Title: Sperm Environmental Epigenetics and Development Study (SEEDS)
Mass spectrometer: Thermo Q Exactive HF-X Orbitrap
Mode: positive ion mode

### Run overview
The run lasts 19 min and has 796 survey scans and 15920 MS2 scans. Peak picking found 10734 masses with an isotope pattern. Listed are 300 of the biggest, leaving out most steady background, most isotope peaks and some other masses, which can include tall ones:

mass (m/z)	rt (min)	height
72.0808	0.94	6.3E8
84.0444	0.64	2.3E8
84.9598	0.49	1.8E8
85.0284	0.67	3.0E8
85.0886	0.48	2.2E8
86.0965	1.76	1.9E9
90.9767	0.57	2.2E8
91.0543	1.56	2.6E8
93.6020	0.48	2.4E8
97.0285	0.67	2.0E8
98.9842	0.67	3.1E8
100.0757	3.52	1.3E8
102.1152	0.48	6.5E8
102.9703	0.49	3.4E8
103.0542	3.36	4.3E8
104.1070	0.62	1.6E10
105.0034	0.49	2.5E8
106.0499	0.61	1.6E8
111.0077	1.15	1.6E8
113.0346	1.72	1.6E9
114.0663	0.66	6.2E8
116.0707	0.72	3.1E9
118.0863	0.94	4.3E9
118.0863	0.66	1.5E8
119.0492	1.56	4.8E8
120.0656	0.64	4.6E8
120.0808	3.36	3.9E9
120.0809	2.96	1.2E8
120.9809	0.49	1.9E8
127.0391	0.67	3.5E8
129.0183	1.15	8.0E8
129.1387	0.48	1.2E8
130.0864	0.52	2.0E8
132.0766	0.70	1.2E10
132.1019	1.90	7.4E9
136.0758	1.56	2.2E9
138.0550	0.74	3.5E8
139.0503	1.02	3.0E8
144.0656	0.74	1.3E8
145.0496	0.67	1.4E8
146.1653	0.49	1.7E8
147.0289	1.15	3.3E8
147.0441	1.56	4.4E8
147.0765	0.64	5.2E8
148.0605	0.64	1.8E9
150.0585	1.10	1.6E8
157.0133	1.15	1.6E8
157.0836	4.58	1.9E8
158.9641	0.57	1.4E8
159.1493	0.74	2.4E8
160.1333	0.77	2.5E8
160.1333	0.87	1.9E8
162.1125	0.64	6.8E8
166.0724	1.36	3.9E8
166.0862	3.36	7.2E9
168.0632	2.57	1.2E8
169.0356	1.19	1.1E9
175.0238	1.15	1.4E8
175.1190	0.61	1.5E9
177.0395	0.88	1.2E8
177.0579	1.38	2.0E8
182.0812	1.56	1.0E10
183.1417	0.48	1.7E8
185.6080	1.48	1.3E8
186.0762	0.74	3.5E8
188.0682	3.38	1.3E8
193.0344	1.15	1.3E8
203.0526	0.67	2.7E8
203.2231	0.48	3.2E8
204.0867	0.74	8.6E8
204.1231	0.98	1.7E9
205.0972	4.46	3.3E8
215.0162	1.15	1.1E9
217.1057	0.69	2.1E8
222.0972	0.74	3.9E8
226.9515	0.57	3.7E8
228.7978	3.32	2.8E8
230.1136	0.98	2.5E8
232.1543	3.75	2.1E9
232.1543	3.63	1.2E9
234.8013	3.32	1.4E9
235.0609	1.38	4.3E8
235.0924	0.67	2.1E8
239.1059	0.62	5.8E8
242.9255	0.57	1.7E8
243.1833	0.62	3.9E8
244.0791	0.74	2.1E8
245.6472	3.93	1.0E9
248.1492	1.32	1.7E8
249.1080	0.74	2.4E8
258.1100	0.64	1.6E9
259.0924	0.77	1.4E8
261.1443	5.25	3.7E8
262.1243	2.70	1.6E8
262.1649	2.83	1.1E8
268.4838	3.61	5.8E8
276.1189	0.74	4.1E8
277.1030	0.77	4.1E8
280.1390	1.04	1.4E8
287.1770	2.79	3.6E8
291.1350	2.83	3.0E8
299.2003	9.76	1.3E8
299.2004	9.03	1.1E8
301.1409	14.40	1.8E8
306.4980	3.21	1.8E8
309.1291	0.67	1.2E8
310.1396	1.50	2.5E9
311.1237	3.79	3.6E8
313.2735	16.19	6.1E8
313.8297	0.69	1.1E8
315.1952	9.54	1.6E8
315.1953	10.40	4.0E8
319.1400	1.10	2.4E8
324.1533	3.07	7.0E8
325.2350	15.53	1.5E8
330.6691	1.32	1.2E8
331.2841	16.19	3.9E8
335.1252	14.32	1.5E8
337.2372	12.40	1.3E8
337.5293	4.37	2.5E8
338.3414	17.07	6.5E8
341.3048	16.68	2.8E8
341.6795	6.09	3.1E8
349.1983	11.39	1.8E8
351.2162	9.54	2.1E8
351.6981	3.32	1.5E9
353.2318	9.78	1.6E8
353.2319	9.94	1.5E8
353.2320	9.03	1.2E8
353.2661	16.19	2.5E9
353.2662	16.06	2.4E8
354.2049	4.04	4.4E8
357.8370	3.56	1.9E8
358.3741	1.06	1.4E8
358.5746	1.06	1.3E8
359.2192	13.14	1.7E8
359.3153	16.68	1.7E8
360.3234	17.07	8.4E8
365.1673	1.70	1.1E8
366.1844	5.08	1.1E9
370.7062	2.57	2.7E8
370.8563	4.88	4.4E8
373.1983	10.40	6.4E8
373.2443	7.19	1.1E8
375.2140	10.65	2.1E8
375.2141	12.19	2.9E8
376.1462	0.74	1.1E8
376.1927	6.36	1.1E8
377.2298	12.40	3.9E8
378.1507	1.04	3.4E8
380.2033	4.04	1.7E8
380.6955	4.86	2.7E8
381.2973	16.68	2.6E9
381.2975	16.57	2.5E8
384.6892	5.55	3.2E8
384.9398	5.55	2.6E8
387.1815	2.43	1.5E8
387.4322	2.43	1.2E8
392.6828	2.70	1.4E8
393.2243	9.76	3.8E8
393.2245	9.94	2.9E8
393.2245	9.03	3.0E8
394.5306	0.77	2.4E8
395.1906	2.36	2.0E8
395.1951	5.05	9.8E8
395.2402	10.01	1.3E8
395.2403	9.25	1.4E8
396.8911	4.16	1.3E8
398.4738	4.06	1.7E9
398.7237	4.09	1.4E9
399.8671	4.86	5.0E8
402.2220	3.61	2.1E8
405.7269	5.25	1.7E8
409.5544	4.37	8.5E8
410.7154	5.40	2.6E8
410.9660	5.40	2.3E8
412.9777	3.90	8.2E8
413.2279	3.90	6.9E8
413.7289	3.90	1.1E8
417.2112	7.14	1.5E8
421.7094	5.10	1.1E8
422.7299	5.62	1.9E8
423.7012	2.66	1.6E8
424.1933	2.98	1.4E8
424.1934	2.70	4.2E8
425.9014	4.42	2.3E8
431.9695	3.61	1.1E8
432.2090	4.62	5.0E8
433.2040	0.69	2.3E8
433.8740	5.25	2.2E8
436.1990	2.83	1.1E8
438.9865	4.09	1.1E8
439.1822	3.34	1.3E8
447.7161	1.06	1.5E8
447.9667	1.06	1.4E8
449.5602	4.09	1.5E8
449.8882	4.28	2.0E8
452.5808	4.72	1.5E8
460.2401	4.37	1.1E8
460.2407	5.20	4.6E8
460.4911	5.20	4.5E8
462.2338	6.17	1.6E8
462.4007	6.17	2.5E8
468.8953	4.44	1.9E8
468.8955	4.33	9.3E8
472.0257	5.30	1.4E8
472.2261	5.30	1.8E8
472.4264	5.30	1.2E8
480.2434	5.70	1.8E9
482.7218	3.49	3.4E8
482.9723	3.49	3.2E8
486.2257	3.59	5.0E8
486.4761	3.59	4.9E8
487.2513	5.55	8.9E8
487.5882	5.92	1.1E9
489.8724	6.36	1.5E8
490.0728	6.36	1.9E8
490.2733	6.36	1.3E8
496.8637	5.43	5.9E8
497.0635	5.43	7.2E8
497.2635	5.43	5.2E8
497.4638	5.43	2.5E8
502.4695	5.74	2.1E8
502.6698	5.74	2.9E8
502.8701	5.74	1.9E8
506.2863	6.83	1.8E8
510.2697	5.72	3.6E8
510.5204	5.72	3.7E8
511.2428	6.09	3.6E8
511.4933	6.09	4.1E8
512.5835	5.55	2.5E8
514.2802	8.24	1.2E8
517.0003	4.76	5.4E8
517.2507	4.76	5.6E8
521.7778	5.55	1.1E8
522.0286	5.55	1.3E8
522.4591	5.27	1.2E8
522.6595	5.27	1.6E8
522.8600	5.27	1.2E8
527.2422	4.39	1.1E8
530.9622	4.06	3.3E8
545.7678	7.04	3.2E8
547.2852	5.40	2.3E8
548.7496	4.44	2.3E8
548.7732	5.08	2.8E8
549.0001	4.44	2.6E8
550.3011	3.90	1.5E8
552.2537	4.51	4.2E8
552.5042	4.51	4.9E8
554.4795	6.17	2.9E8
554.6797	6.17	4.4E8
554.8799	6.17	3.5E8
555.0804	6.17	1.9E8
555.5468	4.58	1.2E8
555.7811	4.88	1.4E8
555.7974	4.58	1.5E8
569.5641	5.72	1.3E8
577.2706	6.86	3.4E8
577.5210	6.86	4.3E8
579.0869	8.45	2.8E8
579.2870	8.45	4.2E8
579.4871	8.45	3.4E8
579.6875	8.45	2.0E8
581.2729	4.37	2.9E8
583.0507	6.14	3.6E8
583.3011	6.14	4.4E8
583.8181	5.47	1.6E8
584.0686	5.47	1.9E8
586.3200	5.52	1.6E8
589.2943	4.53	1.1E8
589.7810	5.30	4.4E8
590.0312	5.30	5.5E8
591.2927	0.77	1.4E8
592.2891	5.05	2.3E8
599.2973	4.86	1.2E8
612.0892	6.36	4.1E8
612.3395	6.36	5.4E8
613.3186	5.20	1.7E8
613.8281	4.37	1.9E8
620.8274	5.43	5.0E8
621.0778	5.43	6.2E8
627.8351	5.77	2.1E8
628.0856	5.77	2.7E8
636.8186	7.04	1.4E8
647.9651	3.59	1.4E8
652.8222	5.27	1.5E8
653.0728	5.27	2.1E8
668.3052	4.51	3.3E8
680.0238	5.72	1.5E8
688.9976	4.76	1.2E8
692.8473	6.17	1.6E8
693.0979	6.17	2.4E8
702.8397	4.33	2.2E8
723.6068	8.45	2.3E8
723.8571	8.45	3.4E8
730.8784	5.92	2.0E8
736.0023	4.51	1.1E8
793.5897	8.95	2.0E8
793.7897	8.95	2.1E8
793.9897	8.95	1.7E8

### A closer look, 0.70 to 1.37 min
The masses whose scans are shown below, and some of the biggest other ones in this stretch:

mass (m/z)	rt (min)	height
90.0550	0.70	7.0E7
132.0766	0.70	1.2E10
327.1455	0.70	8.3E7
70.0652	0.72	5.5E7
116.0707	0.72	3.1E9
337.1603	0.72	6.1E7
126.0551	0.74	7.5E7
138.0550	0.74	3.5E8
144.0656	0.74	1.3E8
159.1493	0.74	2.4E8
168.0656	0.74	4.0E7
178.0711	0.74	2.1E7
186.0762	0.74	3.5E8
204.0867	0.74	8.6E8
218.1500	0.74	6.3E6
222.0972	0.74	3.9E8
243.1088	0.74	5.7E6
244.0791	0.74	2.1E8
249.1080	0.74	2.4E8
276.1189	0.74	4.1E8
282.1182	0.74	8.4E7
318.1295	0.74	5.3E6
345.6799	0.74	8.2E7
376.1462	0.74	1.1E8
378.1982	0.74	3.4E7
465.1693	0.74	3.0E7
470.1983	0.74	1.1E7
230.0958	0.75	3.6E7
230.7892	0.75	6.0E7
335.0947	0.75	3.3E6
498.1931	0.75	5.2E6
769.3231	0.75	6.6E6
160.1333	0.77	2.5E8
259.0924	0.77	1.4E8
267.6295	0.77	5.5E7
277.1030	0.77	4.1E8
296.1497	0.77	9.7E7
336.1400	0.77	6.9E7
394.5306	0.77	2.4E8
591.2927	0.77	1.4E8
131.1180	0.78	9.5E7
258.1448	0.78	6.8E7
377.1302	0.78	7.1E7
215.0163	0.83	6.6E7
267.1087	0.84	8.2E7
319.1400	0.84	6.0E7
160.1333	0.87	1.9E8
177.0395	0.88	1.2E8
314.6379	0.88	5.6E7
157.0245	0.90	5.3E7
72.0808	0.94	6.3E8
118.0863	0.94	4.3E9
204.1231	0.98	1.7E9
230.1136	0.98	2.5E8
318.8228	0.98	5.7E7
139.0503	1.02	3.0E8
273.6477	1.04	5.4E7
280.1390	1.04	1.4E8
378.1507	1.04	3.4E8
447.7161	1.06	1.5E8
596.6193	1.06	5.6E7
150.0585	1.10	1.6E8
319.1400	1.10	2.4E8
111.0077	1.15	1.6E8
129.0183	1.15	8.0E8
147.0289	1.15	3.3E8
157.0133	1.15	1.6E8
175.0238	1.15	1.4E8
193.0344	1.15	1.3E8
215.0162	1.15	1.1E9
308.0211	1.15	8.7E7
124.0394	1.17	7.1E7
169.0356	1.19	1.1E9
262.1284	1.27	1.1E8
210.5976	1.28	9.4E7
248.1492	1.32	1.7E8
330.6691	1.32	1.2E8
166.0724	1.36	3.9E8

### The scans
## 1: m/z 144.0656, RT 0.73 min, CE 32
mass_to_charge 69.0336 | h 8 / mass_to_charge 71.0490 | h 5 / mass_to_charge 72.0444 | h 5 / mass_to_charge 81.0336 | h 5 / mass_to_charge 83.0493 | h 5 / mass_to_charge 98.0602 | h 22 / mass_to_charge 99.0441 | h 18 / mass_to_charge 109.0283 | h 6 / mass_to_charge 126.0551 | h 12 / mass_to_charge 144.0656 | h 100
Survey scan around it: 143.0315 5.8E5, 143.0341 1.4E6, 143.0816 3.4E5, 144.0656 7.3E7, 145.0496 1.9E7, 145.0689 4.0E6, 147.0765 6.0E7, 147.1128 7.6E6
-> Composition C6H10NO3+; not identified further. May be an in-source fragment.
Peak assignments:
- 144.0656 = C6H10NO3+ (precursor)
- 126.0551 = C6H8NO2+ (loss of H2O)
- 109.0283 = C6H5O2+ (loss of H2O + NH3)
- 99.0441 = C5H7O2+ (loss of CH3NO)
- 98.0602 = C5H8NO+ (loss of CH2O2)
- 83.0493 = C5H7O+ (loss of CH3NO2)
- 81.0336 = C5H5O+ (loss of CH5NO2)
- 72.0444 = C3H6NO+ (loss of C3H4O2)
- 71.0490 = C4H7O+ (loss of C2H3NO2)
- 69.0336 = C4H5O+ (loss of C2H5NO2)

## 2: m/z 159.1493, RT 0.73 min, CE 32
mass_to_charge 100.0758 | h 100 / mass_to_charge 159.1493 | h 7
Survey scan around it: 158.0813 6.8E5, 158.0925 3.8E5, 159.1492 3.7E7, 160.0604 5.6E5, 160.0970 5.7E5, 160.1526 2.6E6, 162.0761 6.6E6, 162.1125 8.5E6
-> Likely formula C8H19N2O ([M]+, ion C8H19N2O+).
Peak assignments:
- 159.1493 = C8H19N2O+ (precursor)
- 100.0758 = C5H10NO+ (loss of C3H9N)
Structure candidates for C8H19N2O [M]+, most likely first:
- 3-acetamidopropyl(trimethyl)azanium, CC(=O)NCCC[N+](C)(C)C 0.48
- not listed 0.52

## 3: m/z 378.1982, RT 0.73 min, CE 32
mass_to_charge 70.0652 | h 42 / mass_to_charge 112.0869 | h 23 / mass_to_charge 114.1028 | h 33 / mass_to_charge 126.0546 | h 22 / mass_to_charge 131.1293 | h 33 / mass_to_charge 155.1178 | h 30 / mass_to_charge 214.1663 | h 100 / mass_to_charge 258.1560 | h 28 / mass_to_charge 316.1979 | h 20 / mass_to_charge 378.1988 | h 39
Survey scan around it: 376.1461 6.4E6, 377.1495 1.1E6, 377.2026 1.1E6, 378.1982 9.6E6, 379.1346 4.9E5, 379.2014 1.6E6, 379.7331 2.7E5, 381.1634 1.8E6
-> Ion formula probably C14H28N5O7+. Another ion of the same compound would help confirm this.
Peak assignments:
- 378.1988 = C14H28N5O7+ (precursor)
- 316.1979 = C13H26N5O4+ (loss of CH2O3)
- 258.1560 = C10H20N5O3+ (loss of C4H8O4)
- 214.1663 = C9H20N5O+ (loss of C5H8O6)
- 155.1178 = C8H15N2O+
- 131.1293 = C5H15N4+
- 126.0546 = C6H8NO2+
- 114.1028 = C5H12N3+
- 112.0869 = C5H10N3+
- 70.0652 = C4H8N+

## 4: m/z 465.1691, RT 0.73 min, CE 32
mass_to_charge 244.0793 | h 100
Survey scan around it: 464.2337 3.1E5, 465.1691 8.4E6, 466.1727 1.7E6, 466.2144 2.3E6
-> Ion formula probably C16H30N2NaO12+.
Peak assignments:
- 244.0793 = C8H15NNaO6+

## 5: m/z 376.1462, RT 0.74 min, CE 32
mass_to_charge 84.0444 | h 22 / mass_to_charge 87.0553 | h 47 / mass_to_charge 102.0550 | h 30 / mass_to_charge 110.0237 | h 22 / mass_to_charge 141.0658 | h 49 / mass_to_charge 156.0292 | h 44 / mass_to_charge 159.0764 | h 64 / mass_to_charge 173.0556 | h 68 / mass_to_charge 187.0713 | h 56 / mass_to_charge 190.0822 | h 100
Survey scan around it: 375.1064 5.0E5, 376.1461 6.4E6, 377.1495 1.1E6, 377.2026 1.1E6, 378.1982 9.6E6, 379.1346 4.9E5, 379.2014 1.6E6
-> Likely formula C13H21N5O8 ([M+H]+, ion C13H22N5O8+). Class: Polypeptides.
Peak assignments:
- 190.0822 = C6H12N3O4+ (loss of C7H10N2O4)
- 187.0713 = C7H11N2O4+ (loss of C6H11N3O4)
- 173.0556 = C6H9N2O4+
- 159.0764 = C6H11N2O3+
- 156.0292 = C6H6NO4+
- 141.0658 = C6H9N2O2+
- 110.0237 = C5H4NO2+
- 102.0550 = C4H8NO2+
- 87.0553 = C3H7N2O+
- 84.0444 = C4H6NO+
Structure candidates for C13H21N5O8 [M+H]+, most likely first:
- NCC(=O)NC(CCC(=O)O)C(=O)NC(CC(N)=O)C(=O)NCC(=O)O (in silico) 0.18
- not listed 0.82

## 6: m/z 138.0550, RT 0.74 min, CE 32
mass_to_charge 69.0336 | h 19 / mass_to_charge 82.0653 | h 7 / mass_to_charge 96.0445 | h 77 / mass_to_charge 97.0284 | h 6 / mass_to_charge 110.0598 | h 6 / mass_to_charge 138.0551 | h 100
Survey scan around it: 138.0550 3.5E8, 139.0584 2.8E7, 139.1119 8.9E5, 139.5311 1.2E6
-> Composition C7H8NO2+; not identified further.
Peak assignments:
- 138.0551 = C7H8NO2+ (precursor)
- 110.0598 = C6H8NO+ (loss of CO)
- 97.0284 = C5H5O2+ (loss of C2H3N)
- 96.0445 = C5H6NO+ (loss of C2H2O)
- 82.0653 = C5H8N+ (loss of C2O2)
- 69.0336 = C4H5O+ (loss of C3H3NO)

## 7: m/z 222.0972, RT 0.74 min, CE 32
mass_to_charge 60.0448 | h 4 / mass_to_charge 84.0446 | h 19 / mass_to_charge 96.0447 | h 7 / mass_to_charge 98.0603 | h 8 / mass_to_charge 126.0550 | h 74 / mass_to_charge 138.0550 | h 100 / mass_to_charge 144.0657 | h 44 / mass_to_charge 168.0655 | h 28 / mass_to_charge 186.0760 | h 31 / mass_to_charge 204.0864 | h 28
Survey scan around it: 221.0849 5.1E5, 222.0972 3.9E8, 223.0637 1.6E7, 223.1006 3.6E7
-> N-acetylglucosamine, C8H15NO6, [M+H]+, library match (level 2). SMILES OC1OC(CO)C(O)C(O)C1N=C(C)O The isomer N-Acetyl-D-Mannosamine (CC(O)=NC(C=O)C(O)C(O)C(O)CO) fits about as well.
Peak assignments:
- 204.0864 = C8H14NO5+ (loss of H2O)
- 186.0760 = C8H12NO4+ (loss of 2 H2O)
- 168.0655 = C8H10NO3+ (loss of 3 H2O)
- 144.0657 = C6H10NO3+ (loss of C2H6O3)
- 138.0550 = C7H8NO2+
- 126.0550 = C6H8NO2+
- 98.0603 = C5H8NO+ (loss of C3H8O5)
- 96.0447 = C5H6NO+
- 84.0446 = C4H6NO+ (loss of C4H10O5)
- 60.0448 = C2H6NO+ (loss of C6H10O5)

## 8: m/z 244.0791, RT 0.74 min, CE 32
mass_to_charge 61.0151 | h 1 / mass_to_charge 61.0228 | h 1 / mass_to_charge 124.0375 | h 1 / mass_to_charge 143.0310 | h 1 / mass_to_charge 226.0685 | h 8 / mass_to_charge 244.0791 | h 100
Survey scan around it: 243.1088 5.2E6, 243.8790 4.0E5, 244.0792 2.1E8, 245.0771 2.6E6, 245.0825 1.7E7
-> Comes out with scan 7, and together they fit one molecule, C8H15NO6, as [M+H]+ there and [M+Na]+ here. Without that clue: Tentatively N-Acetyl-D-Mannosamine, CC(=O)NC(C=O)C(O)C(O)C(O)CO (C8H15NO6, [M+Na]+).
Peak assignments:
- 244.0791 = C8H15NNaO6+ (precursor)
- 226.0685 = C8H13NNaO5+ (loss of H2O)
- 143.0310 = C4H8NaO4+ (loss of C4H7NO2)
- 124.0375 = C4H7NNaO2+ (loss of C4H8O4)
Structure candidates for C8H15NO6 [M+Na]+, most likely first:
- N-Acetyl-D-Mannosamine, CC(=O)NC(C=O)C(O)C(O)C(O)CO 0.68
- N-acetylglucosamine, CC(=O)NC1C(O)OC(CO)C(O)C1O 0.07
- not listed 0.25

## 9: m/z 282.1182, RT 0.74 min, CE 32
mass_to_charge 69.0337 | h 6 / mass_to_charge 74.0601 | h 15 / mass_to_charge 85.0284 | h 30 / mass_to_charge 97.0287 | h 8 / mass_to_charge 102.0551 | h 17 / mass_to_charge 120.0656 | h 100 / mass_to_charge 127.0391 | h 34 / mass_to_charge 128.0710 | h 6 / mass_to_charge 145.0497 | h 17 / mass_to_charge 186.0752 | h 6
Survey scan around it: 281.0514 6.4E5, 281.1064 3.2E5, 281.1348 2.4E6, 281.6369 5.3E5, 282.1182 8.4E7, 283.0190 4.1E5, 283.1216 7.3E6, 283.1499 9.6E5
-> Likely formula C10H19NO8 ([M+H]+, ion C10H20NO8+).
Peak assignments:
- 145.0497 = C6H9O4+ (loss of C4H11NO4)
- 128.0710 = C6H10NO2+ (loss of C4H10O6)
- 127.0391 = C6H7O3+
- 120.0656 = C4H10NO3+ (loss of C6H10O5)
- 102.0551 = C4H8NO2+ (loss of C6H12O6)
- 97.0287 = C5H5O2+
- 85.0284 = C4H5O2+ (loss of C6H15NO6)
- 74.0601 = C3H8NO+
- 69.0337 = C4H5O+
Structure candidates for C10H19NO8 [M+H]+, most likely first:
- CC(O)C(NC1(CO)OC(CO)C(O)C1O)C(=O)O 0.18
- CC(O)C(NC1OC(CO)C(O)C(O)C1O)C(=O)O 0.15
- CC(OCC1OC(O)C(O)C(O)C1O)C(N)C(=O)O 0.06
- O-(alpha-mannosyl)-threonine, CC(OC1OC(CO)C(O)C(O)C1O)C(N)C(=O)O 0.05
- not listed 0.56

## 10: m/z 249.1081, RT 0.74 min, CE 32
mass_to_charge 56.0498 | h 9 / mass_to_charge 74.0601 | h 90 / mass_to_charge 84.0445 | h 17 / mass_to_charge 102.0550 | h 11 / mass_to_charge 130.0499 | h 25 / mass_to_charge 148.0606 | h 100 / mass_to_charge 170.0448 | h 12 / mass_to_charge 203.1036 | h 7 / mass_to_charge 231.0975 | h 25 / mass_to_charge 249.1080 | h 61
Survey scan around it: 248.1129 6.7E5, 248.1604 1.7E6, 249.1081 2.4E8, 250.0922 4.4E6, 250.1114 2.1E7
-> Composition C9H17N2O6+; not identified further.
Peak assignments:
- 249.1080 = C9H17N2O6+ (precursor)
- 231.0975 = C9H15N2O5+ (loss of H2O)
- 203.1036 = C8H15N2O4+ (loss of CH2O2)
- 170.0448 = C7H8NO4+
- 148.0606 = C5H10NO4+ (loss of C4H7NO2)
- 130.0499 = C5H8NO3+ (loss of C4H9NO3)
- 102.0550 = C4H8NO2+ (loss of C5H9NO4)
- 84.0445 = C4H6NO+ (loss of C5H11NO5)
- 74.0601 = C3H8NO+ (loss of C6H9NO5)
- 56.0498 = C3H6N+ (loss of C6H11NO6)

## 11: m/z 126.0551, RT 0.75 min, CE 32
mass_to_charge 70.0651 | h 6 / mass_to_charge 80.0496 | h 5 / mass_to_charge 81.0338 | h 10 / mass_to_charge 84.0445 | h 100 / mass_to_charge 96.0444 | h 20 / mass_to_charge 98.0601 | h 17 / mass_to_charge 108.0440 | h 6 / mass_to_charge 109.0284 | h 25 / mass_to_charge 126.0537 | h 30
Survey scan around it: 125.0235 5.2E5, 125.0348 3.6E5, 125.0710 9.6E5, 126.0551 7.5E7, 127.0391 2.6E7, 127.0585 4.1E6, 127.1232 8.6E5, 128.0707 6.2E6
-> Composition C6H8NO2+; not identified further. May be an in-source fragment.
Peak assignments:
- 126.0537 = C6H8NO2+ (precursor)
- 109.0284 = C6H5O2+ (loss of NH3)
- 108.0440 = C6H6NO+ (loss of H2O)
- 98.0601 = C5H8NO+ (loss of CO)
- 96.0444 = C5H6NO+ (loss of CH2O)
- 84.0445 = C4H6NO+ (loss of C2H2O)
- 81.0338 = C5H5O+ (loss of CH3NO)
- 80.0496 = C5H6N+ (loss of CH2O2)
- 70.0651 = C4H8N+ (loss of C2O2)

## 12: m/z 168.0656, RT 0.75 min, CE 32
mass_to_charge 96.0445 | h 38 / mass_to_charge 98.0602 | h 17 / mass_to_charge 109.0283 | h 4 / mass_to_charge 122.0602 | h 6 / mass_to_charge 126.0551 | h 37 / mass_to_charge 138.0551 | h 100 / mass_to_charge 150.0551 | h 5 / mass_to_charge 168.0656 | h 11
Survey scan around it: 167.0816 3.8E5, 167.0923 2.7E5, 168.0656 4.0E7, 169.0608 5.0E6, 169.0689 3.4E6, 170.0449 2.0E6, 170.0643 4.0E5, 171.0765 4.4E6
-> Comes out with scan 7, whose fragments include this mass, so it may be a piece formed before the scan. From this scan alone: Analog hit: N-acetylglucosamine | CC(O)=NC1C(O)OC(CO)C(O)C1O | [M+H-2H2O]+ | delta -18.0106 | -H2O. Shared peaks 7, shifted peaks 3. That gives C8H10NO3+. The formula is firmer than the structure.
Peak assignments:
- 168.0656 = C8H10NO3+ (precursor)
- 150.0551 = C8H8NO2+ (loss of H2O)
- 138.0551 = C7H8NO2+ (loss of CH2O)
- 126.0551 = C6H8NO2+ (loss of C2H2O)
- 109.0283 = C6H5O2+ (loss of C2H5NO)
- 98.0602 = C5H8NO+ (loss of C3H2O2)
- 96.0445 = C5H6NO+ (loss of C3H4O2)

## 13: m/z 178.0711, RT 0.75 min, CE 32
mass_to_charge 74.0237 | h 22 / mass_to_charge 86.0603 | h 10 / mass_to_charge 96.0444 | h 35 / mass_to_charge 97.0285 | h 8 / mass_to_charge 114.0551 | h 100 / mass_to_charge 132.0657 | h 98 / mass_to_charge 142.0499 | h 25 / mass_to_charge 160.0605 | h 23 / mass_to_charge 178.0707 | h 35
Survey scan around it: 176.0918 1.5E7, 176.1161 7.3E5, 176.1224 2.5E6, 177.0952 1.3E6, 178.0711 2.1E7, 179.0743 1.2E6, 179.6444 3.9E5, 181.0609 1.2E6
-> Composition C6H12NO5+; not identified further.
Peak assignments:
- 178.0707 = C6H12NO5+ (precursor)
- 160.0605 = C6H10NO4+ (loss of H2O)
- 142.0499 = C6H8NO3+ (loss of 2 H2O)
- 132.0657 = C5H10NO3+ (loss of CH2O2)
- 114.0551 = C5H8NO2+ (loss of CH2O2 + H2O)
- 97.0285 = C5H5O2+
- 96.0444 = C5H6NO+
- 86.0603 = C4H8NO+ (loss of C2H4O4)
- 74.0237 = C2H4NO2+ (loss of C4H8O3)

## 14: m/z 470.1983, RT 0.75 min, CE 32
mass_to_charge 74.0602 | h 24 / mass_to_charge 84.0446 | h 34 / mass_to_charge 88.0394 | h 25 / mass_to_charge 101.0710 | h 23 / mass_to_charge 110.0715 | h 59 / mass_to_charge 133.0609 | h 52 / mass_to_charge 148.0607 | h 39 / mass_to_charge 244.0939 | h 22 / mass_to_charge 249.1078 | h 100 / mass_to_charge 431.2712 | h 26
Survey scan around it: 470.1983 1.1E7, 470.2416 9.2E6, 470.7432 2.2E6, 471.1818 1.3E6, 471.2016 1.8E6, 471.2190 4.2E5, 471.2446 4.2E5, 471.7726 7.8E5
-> Candidate ion formulas, none certain: C17H32N3O12+, score 0.67. Top candidate: [M+H]+ of C17H31N3O12. Assuming C17H32N3O12+: peaks explained: 249.1078 C9H17N2O6+, 244.0939 C9H14N3O5+, 148.0607 C5H10NO4+, 133.0609 C4H9N2O3+, 110.0715 C5H8N3+, 101.0710 C4H9N2O+, 88.0394 C3H6NO2+, 84.0446 C4H6NO+, 74.0602 C3H8NO+. The spectrum may be mixed.

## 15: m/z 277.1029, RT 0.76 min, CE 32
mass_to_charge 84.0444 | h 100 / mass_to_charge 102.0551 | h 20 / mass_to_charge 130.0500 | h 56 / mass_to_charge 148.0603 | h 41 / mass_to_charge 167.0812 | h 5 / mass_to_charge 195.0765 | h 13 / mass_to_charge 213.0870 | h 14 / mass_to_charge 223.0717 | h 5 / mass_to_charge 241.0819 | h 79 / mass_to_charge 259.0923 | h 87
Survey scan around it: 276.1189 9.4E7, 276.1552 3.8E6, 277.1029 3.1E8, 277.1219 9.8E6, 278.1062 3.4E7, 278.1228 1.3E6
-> Composition C10H17N2O7+; not identified further.
Peak assignments:
- 259.0923 = C10H15N2O6+ (loss of H2O)
- 241.0819 = C10H13N2O5+ (loss of 2 H2O)
- 223.0717 = C10H11N2O4+ (loss of 3 H2O)
- 213.0870 = C9H13N2O4+ (loss of CH2O2 + H2O)
- 195.0765 = C9H11N2O3+
- 167.0812 = C8H11N2O2+ (loss of C2H6O5)
- 148.0603 = C5H10NO4+ (loss of C5H7NO3)
- 130.0500 = C5H8NO3+ (loss of C5H9NO4)
- 102.0551 = C4H8NO2+ (loss of C6H9NO5)
- 84.0444 = C4H6NO+ (loss of C6H11NO6)

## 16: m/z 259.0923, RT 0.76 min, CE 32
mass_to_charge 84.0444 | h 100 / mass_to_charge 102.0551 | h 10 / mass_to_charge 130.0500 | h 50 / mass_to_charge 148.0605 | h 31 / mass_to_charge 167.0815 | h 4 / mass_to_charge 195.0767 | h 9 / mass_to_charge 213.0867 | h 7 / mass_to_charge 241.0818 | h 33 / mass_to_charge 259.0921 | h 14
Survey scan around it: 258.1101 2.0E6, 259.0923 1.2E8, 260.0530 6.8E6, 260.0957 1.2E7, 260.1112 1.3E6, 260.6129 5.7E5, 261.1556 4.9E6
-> Elutes with scan 15, whose fragments include this mass, so it may be a piece broken off in the ion source. Without that clue: Composition C10H15N2O6+; not identified further.
Peak assignments:
- 259.0921 = C10H15N2O6+ (precursor)
- 241.0818 = C10H13N2O5+ (loss of H2O)
- 213.0867 = C9H13N2O4+ (loss of CH2O2)
- 195.0767 = C9H11N2O3+ (loss of CH2O2 + H2O)
- 167.0815 = C8H11N2O2+ (loss of C2H4O4)
- 148.0605 = C5H10NO4+ (loss of C5H5NO2)
- 130.0500 = C5H8NO3+ (loss of C5H7NO3)
- 102.0551 = C4H8NO2+ (loss of C6H7NO4)
- 84.0444 = C4H6NO+ (loss of C6H9NO5)

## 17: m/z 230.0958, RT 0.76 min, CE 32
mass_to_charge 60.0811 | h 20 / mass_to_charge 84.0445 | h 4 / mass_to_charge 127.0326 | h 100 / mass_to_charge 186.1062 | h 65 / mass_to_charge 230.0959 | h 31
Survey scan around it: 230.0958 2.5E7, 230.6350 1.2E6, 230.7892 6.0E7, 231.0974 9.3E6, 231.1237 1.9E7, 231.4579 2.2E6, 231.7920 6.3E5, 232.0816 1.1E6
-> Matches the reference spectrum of Ergothioneine. Formula C9H15N3O2S, ion [M+H]+, structure C[N+](C)(C)C(Cc1c[nH]c(=S)[nH]1)C(=O)[O-].
Peak assignments:
- 230.0959 = C9H16N3O2S+ (precursor)
- 186.1062 = C8H16N3S+ (loss of CO2)
- 127.0326 = C5H7N2S+ (loss of C4H9NO2)
- 60.0811 = C3H10N+ protonated trimethylamine

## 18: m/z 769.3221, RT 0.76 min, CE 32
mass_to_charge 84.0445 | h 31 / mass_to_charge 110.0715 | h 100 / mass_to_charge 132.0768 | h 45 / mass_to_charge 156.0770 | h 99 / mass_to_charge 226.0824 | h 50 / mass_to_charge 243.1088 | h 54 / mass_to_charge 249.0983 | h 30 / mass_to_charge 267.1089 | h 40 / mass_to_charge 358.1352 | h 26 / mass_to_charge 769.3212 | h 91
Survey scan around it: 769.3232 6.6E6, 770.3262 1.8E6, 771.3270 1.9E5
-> Fragments with one fitting formula: 156.0770 C6H10N3O2+, 110.0715 C5H8N3+, 84.0445 C4H6NO+. Commonly read as 110.0715 (histidine immonium), 84.0445 (glutamate or glutamine fragment), though other structures fit.

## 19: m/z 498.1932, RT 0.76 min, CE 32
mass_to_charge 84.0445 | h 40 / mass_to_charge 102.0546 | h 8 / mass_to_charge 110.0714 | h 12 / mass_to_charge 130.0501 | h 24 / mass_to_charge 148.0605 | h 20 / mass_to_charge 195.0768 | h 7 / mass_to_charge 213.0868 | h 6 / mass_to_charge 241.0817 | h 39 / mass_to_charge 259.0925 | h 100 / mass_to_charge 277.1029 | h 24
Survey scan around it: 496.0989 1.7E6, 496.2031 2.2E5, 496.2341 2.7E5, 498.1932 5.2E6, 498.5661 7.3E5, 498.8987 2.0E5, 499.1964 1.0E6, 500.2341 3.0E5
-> Likely formula C17H29N7O9 ([M+Na]+, ion C17H29N7NaO9+). Class: Polypeptides. Another ion of the same compound would help confirm this.
Peak assignments:
- 195.0768 = C9H11N2O3+
- 130.0501 = C5H8NO3+
- 110.0714 = C5H8N3+
- 102.0546 = C4H8NO2+
- 84.0445 = C4H6NO+

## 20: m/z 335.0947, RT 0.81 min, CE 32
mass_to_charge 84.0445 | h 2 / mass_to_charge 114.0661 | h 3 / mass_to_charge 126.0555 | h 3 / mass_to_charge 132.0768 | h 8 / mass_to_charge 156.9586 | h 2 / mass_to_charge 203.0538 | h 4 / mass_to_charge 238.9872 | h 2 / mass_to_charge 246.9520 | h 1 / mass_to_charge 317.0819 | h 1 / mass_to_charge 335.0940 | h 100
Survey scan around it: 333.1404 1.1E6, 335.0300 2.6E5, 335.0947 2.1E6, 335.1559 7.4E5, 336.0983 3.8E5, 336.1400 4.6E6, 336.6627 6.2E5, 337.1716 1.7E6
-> Losses from the precursor: C5H8O4 to 203.0538. Fragments with one fitting formula: 126.0555 C6H8NO2+, 114.0661 C4H8N3O+, 84.0445 C4H6NO+. Commonly read as 84.0445 (glutamate or glutamine fragment), though other structures fit.

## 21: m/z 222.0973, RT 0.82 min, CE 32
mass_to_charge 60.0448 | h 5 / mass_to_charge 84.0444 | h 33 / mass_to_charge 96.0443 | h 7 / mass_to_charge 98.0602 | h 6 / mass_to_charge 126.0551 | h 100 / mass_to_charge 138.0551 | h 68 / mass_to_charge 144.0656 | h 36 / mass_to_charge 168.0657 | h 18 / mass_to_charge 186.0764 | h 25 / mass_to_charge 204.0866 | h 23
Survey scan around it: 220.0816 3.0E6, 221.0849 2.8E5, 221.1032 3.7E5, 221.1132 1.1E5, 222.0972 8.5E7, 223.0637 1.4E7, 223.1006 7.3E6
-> [M+H]+, C8H15NO6, CC(O)=NC1C(O)OC(CO)C(O)C1O, N-acetylglucosamine [level 2] The spectrum does not separate it from N-Acetyl-D-Mannosamine (CC(O)=NC(C=O)C(O)C(O)C(O)CO).
Peak assignments:
- 204.0866 = C8H14NO5+ (loss of H2O)
- 186.0764 = C8H12NO4+ (loss of 2 H2O)
- 168.0657 = C8H10NO3+ (loss of 3 H2O)
- 144.0656 = C6H10NO3+ (loss of C2H6O3)
- 138.0551 = C7H8NO2+
- 126.0551 = C6H8NO2+
- 98.0602 = C5H8NO+ (loss of C3H8O5)
- 96.0443 = C5H6NO+
- 84.0444 = C4H6NO+ (loss of C4H10O5)
- 60.0448 = C2H6NO+ (loss of C6H10O5)

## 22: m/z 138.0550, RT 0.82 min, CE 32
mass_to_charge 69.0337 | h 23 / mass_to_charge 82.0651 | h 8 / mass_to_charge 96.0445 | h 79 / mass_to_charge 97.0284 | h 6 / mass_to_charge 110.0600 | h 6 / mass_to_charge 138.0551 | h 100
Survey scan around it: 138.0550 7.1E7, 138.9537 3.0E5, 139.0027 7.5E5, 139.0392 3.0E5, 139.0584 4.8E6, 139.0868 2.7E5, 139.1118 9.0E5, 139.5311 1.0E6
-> Appears at about the same time as scan 7, whose fragments include this mass, so it may be a piece broken off in the ion source. From this scan alone: Composition C7H8NO2+; not identified further.
Peak assignments:
- 138.0551 = C7H8NO2+ (precursor)
- 110.0600 = C6H8NO+ (loss of CO)
- 97.0284 = C5H5O2+ (loss of C2H3N)
- 96.0445 = C5H6NO+ (loss of C2H2O)
- 82.0651 = C5H8N+ (loss of C2O2)
- 69.0337 = C4H5O+ (loss of C3H3NO)

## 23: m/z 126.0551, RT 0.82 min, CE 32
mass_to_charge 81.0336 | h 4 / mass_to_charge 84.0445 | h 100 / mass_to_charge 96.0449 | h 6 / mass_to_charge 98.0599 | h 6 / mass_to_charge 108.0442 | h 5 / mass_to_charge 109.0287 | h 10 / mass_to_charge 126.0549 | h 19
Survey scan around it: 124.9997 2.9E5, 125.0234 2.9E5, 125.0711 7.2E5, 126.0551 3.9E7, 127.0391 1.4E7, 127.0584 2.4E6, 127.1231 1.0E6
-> Composition C6H8NO2+; not identified further. May be an in-source fragment.
Peak assignments:
- 126.0549 = C6H8NO2+ (precursor)
- 109.0287 = C6H5O2+ (loss of NH3)
- 108.0442 = C6H6NO+ (loss of H2O)
- 98.0599 = C5H8NO+ (loss of CO)
- 96.0449 = C5H6NO+ (loss of CH2O)
- 84.0445 = C4H6NO+ (loss of C2H2O)
- 81.0336 = C5H5O+ (loss of CH3NO)

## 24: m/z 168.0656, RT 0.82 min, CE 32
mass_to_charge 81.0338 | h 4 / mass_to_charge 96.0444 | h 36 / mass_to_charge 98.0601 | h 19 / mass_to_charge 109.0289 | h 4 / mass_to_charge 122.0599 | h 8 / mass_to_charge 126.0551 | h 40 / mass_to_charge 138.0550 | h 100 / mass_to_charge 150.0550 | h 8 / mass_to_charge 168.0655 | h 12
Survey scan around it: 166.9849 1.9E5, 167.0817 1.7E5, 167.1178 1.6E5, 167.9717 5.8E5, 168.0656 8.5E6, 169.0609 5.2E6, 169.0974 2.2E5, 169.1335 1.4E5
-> Comes out with scan 7, which has this ion among its fragments, so it may be a piece formed before the scan. Going by this scan only: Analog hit: N-acetylglucosamine | CC(O)=NC1C(O)OC(CO)C(O)C1O | [M+H-2H2O]+ | delta -18.0106 | -H2O. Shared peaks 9, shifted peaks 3. Ion formula C8H10NO3+. The scaffold is a hypothesis.
Peak assignments:
- 168.0655 = C8H10NO3+ (precursor)
- 150.0550 = C8H8NO2+ (loss of H2O)
- 138.0550 = C7H8NO2+ (loss of CH2O)
- 126.0551 = C6H8NO2+ (loss of C2H2O)
- 109.0289 = C6H5O2+ (loss of C2H5NO)
- 98.0601 = C5H8NO+ (loss of C3H2O2)
- 96.0444 = C5H6NO+ (loss of C3H4O2)
- 81.0338 = C5H5O+ (loss of C3H5NO2)

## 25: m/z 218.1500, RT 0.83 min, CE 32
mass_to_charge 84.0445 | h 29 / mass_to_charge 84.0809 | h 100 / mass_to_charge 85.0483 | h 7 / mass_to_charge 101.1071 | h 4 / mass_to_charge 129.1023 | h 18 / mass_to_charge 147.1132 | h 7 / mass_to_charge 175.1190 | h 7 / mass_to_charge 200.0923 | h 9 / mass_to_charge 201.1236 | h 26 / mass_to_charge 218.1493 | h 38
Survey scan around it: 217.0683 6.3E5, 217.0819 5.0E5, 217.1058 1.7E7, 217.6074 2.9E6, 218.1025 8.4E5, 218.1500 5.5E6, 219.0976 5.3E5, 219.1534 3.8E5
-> Level 3: related to the [M+H]+ ion of H-Lys-Leu-OH, CC(C)CC(NC(=O)C(N)CCCCN)C(=O)O, with -C3H6 (-42.0470 Da). (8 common, 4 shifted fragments) Likely C9H19N3O3, observed as [M+H]+. The scaffold is a hypothesis.
Peak assignments:
- 218.1493 = C9H20N3O3+ (precursor)
- 201.1236 = C9H17N2O3+ (loss of NH3)
- 147.1132 = C6H15N2O2+ (loss of C3H5NO)
- 129.1023 = C6H13N2O+ (loss of C3H7NO2)
- 101.1071 = C5H13N2+ (loss of C4H7NO3)
- 84.0809 = C5H10N+ (loss of C4H10N2O3)
- 84.0445 = C4H6NO+ (loss of C5H14N2O2)

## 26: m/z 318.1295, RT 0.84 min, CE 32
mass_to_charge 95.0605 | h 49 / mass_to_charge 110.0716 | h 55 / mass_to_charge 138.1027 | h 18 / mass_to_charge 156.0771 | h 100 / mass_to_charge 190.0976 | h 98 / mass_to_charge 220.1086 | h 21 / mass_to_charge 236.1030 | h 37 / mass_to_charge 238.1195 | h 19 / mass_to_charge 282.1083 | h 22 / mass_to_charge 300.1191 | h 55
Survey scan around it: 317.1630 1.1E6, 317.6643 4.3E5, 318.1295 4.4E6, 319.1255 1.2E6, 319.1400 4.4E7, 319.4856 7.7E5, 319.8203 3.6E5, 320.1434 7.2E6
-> Likely formula C12H19N3O7 ([M+H]+, ion C12H20N3O7+).
Peak assignments:
- 300.1191 = C12H18N3O6+ (loss of H2O)
- 282.1083 = C12H16N3O5+ (loss of 2 H2O)
- 238.1195 = C11H16N3O3+ (loss of CH4O4)
- 236.1030 = C11H14N3O3+
- 220.1086 = C11H14N3O2+
- 190.0976 = C10H12N3O+
- 156.0771 = C6H10N3O2+ (loss of C6H10O5)
- 138.1027 = C7H12N3+ (loss of C5H8O7)
- 110.0716 = C5H8N3+
- 95.0605 = C5H7N2+
Structure candidates for C12H19N3O7 [M+H]+, most likely first:
- <small>D</small>-Fructose-<small>L</small>-histidine, O=C(O)C(Cc1cnc[nH]1)NCC(=O)C(O)C(O)C(O)CO 0.19
- N-(1-Deoxy-1-fructosyl)histidine, O=C(O)C(Cc1c[nH]cn1)NCC1(O)OC(CO)C(O)C1O 0.12
- O=C(O)C(Cc1cnc[nH]1)NCC1(O)OCC(O)C(O)C1O 0.05
- not listed 0.64

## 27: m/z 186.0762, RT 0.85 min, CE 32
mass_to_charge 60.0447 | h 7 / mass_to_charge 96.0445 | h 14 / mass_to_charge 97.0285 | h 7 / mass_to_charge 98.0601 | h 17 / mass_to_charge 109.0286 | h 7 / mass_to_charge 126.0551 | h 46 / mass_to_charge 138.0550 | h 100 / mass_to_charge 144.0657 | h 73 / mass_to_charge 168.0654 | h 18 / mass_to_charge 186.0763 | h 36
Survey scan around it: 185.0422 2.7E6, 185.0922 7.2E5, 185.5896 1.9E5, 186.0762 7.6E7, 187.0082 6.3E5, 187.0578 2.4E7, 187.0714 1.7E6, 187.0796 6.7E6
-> Comes out with scan 7, and the two masses fit one molecule, C8H15NO6, as [M+H]+ there and [M+H-2H2O]+ here. So this ion is probably C8H12NO4+.
Peak assignments:
- 186.0763 = C8H12NO4+ (precursor)
- 168.0654 = C8H10NO3+ (loss of H2O)
- 144.0657 = C6H10NO3+ (loss of C2H2O)
- 138.0550 = C7H8NO2+ (loss of CH4O2)
- 126.0551 = C6H8NO2+ (loss of C2H4O2)
- 109.0286 = C6H5O2+ (loss of C2H7NO2)
- 98.0601 = C5H8NO+ (loss of C3H4O3)
- 97.0285 = C5H5O2+ (loss of C3H7NO2)
- 96.0445 = C5H6NO+ (loss of C3H6O3)
- 60.0447 = C2H6NO+ (loss of C6H6O3)

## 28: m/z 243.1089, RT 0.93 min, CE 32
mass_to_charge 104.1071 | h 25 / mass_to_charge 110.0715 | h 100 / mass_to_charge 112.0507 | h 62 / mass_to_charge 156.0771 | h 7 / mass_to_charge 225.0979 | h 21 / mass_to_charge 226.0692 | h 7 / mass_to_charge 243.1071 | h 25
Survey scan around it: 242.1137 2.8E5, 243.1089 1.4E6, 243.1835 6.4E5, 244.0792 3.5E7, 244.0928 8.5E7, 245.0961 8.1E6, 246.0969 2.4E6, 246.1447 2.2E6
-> Composition C9H15N4O4+; not identified further.
Peak assignments:
- 243.1071 = C9H15N4O4+ (precursor)
- 225.0979 = C9H13N4O3+ (loss of H2O)
- 156.0771 = C6H10N3O2+ (loss of C3H5NO2)
- 112.0507 = C4H6N3O+ (loss of C5H9NO3)
- 110.0715 = C5H8N3+ (loss of C4H7NO4)

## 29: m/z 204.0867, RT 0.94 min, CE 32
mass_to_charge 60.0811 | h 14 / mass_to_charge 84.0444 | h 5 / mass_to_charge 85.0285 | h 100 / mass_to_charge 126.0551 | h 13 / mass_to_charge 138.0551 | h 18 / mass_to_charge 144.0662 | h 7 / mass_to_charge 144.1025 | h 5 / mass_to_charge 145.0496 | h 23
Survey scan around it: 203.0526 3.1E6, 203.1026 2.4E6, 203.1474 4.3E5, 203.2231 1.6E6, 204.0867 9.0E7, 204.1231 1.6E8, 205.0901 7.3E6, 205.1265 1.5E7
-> Composition C8H14NO5+; not identified further.
Peak assignments:
- 145.0496 = C6H9O4+ (loss of C2H5NO)
- 144.0662 = C6H10NO3+ (loss of C2H4O2)
- 138.0551 = C7H8NO2+
- 126.0551 = C6H8NO2+ (loss of C2H6O3)
- 85.0285 = C4H5O2+ (loss of C4H9NO3)
- 84.0444 = C4H6NO+ (loss of C4H8O4)
- 60.0811 = C3H10N+ (loss of C5H4O5)
Structure candidates for C8H13NO5 [M+H]+, most likely first:
- CC1=NC2C(O1)OC(CO)C(O)C2O 0.05
- N2-Acetyl-aminoadipate, CC(=O)NC(CCCC(=O)O)C(=O)O 0.04
- CC(=O)NC1C2OCC(O2)C(O)C1O 0.04
- not listed 0.87

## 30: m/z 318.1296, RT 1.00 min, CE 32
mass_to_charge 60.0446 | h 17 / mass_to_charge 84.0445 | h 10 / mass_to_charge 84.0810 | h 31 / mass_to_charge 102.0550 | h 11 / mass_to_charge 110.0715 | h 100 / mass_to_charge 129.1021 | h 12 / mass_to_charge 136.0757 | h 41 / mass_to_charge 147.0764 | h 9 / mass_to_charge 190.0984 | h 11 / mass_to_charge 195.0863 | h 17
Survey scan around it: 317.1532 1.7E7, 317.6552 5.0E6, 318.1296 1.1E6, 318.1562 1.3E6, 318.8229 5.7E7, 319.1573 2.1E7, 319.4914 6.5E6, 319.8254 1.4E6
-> Ion formula probably C12H20N3O7+. The spectrum may be mixed.
Peak assignments:
- 195.0863 = C7H15O6+ (loss of C5H5N3O)
- 190.0984 = C10H12N3O+
- 147.0764 = C5H11N2O3+ (loss of C7H9NO4)
- 136.0757 = C8H10NO+ (loss of C4H10N2O6)
- 129.1021 = C6H13N2O+ (loss of C6H7NO6)
- 110.0715 = C5H8N3+
- 102.0550 = C4H8NO2+
- 84.0810 = C5H10N+
- 84.0445 = C4H6NO+
- 60.0446 = C2H6NO+

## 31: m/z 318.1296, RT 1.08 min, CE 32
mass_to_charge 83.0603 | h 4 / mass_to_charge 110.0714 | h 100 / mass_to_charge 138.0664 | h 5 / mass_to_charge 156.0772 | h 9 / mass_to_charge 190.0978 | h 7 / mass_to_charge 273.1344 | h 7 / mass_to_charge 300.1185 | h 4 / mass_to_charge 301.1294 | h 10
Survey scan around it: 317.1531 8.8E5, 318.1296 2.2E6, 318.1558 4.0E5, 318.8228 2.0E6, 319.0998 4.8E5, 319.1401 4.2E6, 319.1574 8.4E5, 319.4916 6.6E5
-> Likely formula C12H19N3O7 ([M+H]+, ion C12H20N3O7+).
Peak assignments:
- 300.1185 = C12H18N3O6+ (loss of H2O)
- 190.0978 = C10H12N3O+
- 156.0772 = C6H10N3O2+ (loss of C6H10O5)
- 138.0664 = C6H8N3O+ (loss of C6H12O6)
- 110.0714 = C5H8N3+
- 83.0603 = C4H7N2+
Structure candidates for C12H19N3O7 [M+H]+, most likely first:
- NC(Cc1cnc[nH]1)C(=O)OC(C=O)C(O)C(O)C(O)CO 0.29
- NC(Cc1cnc[nH]1)C(=O)OCC(O)C(O)C(O)C(O)C=O 0.11
- NC(Cc1cnc[nH]1)C(=O)OC1C(O)C(O)OC(CO)C1O 0.09
- NC(Cc1cnc[nH]1)C(=O)OC1C(O)OC(CO)C(O)C1O 0.07
- NC(Cc1cnc[nH]1)C(=O)C(=O)C(O)C(O)C(O)C(O)CO 0.07
- not listed 0.37

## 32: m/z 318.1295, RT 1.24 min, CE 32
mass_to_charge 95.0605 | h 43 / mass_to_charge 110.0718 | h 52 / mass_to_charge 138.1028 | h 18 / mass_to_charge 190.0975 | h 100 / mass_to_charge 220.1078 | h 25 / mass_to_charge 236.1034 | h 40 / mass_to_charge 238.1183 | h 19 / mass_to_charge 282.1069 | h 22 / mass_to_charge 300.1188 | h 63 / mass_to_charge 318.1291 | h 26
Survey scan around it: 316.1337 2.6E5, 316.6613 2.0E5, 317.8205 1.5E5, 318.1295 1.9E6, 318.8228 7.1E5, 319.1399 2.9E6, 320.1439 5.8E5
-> Likely formula C12H19N3O7 ([M+H]+, ion C12H20N3O7+). Class: Carboxylic acids and derivatives.
Peak assignments:
- 318.1291 = C12H20N3O7+ (precursor)
- 300.1188 = C12H18N3O6+ (loss of H2O)
- 238.1183 = C11H16N3O3+ (loss of CH4O4)
- 236.1034 = C11H14N3O3+
- 220.1078 = C11H14N3O2+
- 190.0975 = C10H12N3O+
- 138.1028 = C7H12N3+ (loss of C5H8O7)
- 110.0718 = C5H8N3+
- 95.0605 = C5H7N2+
Structure candidates for C12H19N3O7 [M+H]+, most likely first:
- <small>D</small>-Fructose-<small>L</small>-histidine, O=C(O)C(Cc1cnc[nH]1)NCC(=O)C(O)C(O)C(O)CO 0.19
- N-(1-Deoxy-1-fructosyl)histidine, O=C(O)C(Cc1c[nH]cn1)NCC1(O)OC(CO)C(O)C1O 0.12
- O=C(O)C(Cc1cnc[nH]1)NCC1(O)OCC(O)C(O)C1O 0.05
- not listed 0.64

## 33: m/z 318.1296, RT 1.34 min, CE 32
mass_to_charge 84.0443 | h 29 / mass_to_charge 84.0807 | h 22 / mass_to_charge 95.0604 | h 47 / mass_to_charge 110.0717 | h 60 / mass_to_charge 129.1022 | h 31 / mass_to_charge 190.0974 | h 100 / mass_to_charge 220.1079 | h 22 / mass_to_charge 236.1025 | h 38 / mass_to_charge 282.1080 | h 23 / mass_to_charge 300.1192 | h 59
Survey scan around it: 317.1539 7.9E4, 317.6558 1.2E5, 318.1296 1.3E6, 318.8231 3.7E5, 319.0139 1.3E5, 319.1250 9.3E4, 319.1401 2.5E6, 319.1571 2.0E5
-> Ion formula probably C12H20N3O7+. Another ion of the same compound would help confirm this.
Peak assignments:
- 300.1192 = C12H18N3O6+ (loss of H2O)
- 282.1080 = C12H16N3O5+ (loss of 2 H2O)
- 236.1025 = C11H14N3O3+
- 220.1079 = C11H14N3O2+
- 190.0974 = C10H12N3O+
- 129.1022 = C6H13N2O+ (loss of C6H7NO6)
- 110.0717 = C5H8N3+
- 95.0604 = C5H7N2+
- 84.0807 = C5H10N+
- 84.0443 = C4H6NO+

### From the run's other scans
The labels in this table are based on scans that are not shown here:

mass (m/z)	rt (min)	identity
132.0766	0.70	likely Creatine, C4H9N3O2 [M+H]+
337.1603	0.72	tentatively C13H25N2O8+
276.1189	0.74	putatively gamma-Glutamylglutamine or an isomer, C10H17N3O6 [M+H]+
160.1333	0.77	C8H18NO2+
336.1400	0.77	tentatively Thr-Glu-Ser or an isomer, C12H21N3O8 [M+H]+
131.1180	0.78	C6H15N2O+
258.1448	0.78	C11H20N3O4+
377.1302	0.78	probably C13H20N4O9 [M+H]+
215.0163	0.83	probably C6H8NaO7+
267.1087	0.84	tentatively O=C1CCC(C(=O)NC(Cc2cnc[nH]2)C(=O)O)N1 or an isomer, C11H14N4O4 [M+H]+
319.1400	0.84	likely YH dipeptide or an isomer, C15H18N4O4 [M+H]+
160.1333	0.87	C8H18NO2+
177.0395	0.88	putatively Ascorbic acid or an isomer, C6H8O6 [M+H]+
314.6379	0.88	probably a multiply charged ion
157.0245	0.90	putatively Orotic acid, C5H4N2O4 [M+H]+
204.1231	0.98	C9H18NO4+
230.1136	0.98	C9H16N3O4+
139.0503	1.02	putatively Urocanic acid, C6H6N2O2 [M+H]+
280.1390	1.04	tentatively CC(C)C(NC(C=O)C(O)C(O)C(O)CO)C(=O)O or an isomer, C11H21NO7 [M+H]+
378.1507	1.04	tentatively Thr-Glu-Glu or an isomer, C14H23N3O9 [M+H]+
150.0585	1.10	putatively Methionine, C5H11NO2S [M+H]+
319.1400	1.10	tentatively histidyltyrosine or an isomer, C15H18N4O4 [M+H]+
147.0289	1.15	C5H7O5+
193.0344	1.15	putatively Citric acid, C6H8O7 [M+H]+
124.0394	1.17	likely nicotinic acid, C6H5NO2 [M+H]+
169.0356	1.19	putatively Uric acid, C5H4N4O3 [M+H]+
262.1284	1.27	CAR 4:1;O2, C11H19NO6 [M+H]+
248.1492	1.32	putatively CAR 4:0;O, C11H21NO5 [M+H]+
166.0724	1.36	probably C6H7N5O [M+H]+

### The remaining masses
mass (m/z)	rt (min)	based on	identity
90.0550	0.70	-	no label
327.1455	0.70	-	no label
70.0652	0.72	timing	probably an in-source fragment of the molecule that gives 378.1982 (tentatively C14H28N5O7+)
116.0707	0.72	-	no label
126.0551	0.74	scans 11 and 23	C6H8NO2+
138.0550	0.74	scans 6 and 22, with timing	C7H8NO2+, probably an in-source fragment of the molecule that gives 222.0972 (putatively N-acetylglucosamine or an isomer)
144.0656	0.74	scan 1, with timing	C6H10NO3+, probably an in-source fragment of the molecule that gives 222.0972 (putatively N-acetylglucosamine or an isomer)
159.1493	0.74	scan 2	probably C8H19N2O [M]+
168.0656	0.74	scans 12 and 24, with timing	C8H10NO3+, probably an in-source fragment of the molecule that gives 222.0972 (putatively N-acetylglucosamine or an isomer)
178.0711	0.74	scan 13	C6H12NO5+
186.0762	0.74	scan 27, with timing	probably [M+H-2H2O]+ of the molecule that gives 222.0972 (putatively N-acetylglucosamine or an isomer)
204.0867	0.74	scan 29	C8H14NO5+
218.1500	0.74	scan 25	probably C9H19N3O3 [M+H]+
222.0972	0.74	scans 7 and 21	putatively N-acetylglucosamine or an isomer, C8H15NO6 [M+H]+
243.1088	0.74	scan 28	C9H15N4O4+
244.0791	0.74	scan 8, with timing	tentatively N-Acetyl-D-Mannosamine, C8H15NO6 [M+Na]+, though it may just be [M+Na]+ of the molecule that gives 222.0972 (putatively N-acetylglucosamine or an isomer)
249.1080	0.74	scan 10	C9H17N2O6+
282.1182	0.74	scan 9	probably C10H19NO8 [M+H]+
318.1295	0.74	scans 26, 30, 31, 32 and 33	probably C12H19N3O7 [M+H]+
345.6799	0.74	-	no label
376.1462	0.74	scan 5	probably C13H21N5O8 [M+H]+
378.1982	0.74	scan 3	tentatively C14H28N5O7+
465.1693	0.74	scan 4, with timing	probably [2M+Na]+ of the molecule that gives 222.0972 (putatively N-acetylglucosamine or an isomer)
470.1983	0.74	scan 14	no label
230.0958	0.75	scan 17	putatively Ergothioneine, C9H15N3O2S [M+H]+
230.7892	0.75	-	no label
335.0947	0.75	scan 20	no label
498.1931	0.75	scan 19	probably C17H29N7O9 [M+Na]+
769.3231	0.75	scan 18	no label
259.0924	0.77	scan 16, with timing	C10H15N2O6+, probably an in-source fragment of the molecule that gives 277.1030 (C10H17N2O7+)
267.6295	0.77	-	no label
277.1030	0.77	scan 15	C10H17N2O7+
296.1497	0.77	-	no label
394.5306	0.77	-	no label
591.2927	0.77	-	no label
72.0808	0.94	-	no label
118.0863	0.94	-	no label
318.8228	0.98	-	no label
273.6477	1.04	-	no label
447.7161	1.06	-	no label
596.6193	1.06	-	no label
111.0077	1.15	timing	probably [M+H-2H2O]+ of the molecule that gives 147.0289 (C5H6O5)
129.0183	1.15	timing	probably [M+H-H2O]+ of the molecule that gives 147.0289 (C5H6O5)
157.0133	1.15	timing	probably [M+H-2H2O]+ of the molecule that gives 193.0344 (putatively Citric acid)
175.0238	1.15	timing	probably [M+H-H2O]+ of the molecule that gives 193.0344 (putatively Citric acid)
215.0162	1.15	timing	probably [M+Na]+ of the molecule that gives 193.0344 (putatively Citric acid)
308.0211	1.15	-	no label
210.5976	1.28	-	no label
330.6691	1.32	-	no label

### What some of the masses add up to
- At 0.74 min, 6 masses probably come from one molecule, putatively N-acetylglucosamine or an isomer (C8H15NO6): 222.0972 [M+H]+, 186.0762 [M+H-2H2O]+, 465.1693 [2M+Na]+, 138.0550 fragment, 144.0656 fragment and 168.0656 fragment.
- At 1.15 min, 4 masses probably come from one molecule, putatively Citric acid (C6H8O7): 193.0344 [M+H]+, 215.0162 [M+Na]+, 175.0238 [M+H-H2O]+ and 157.0133 [M+H-2H2O]+.
- At 1.15 min, 3 masses probably come from one molecule, C5H6O5: 147.0289 [M+H]+, 129.0183 [M+H-H2O]+ and 111.0077 [M+H-2H2O]+.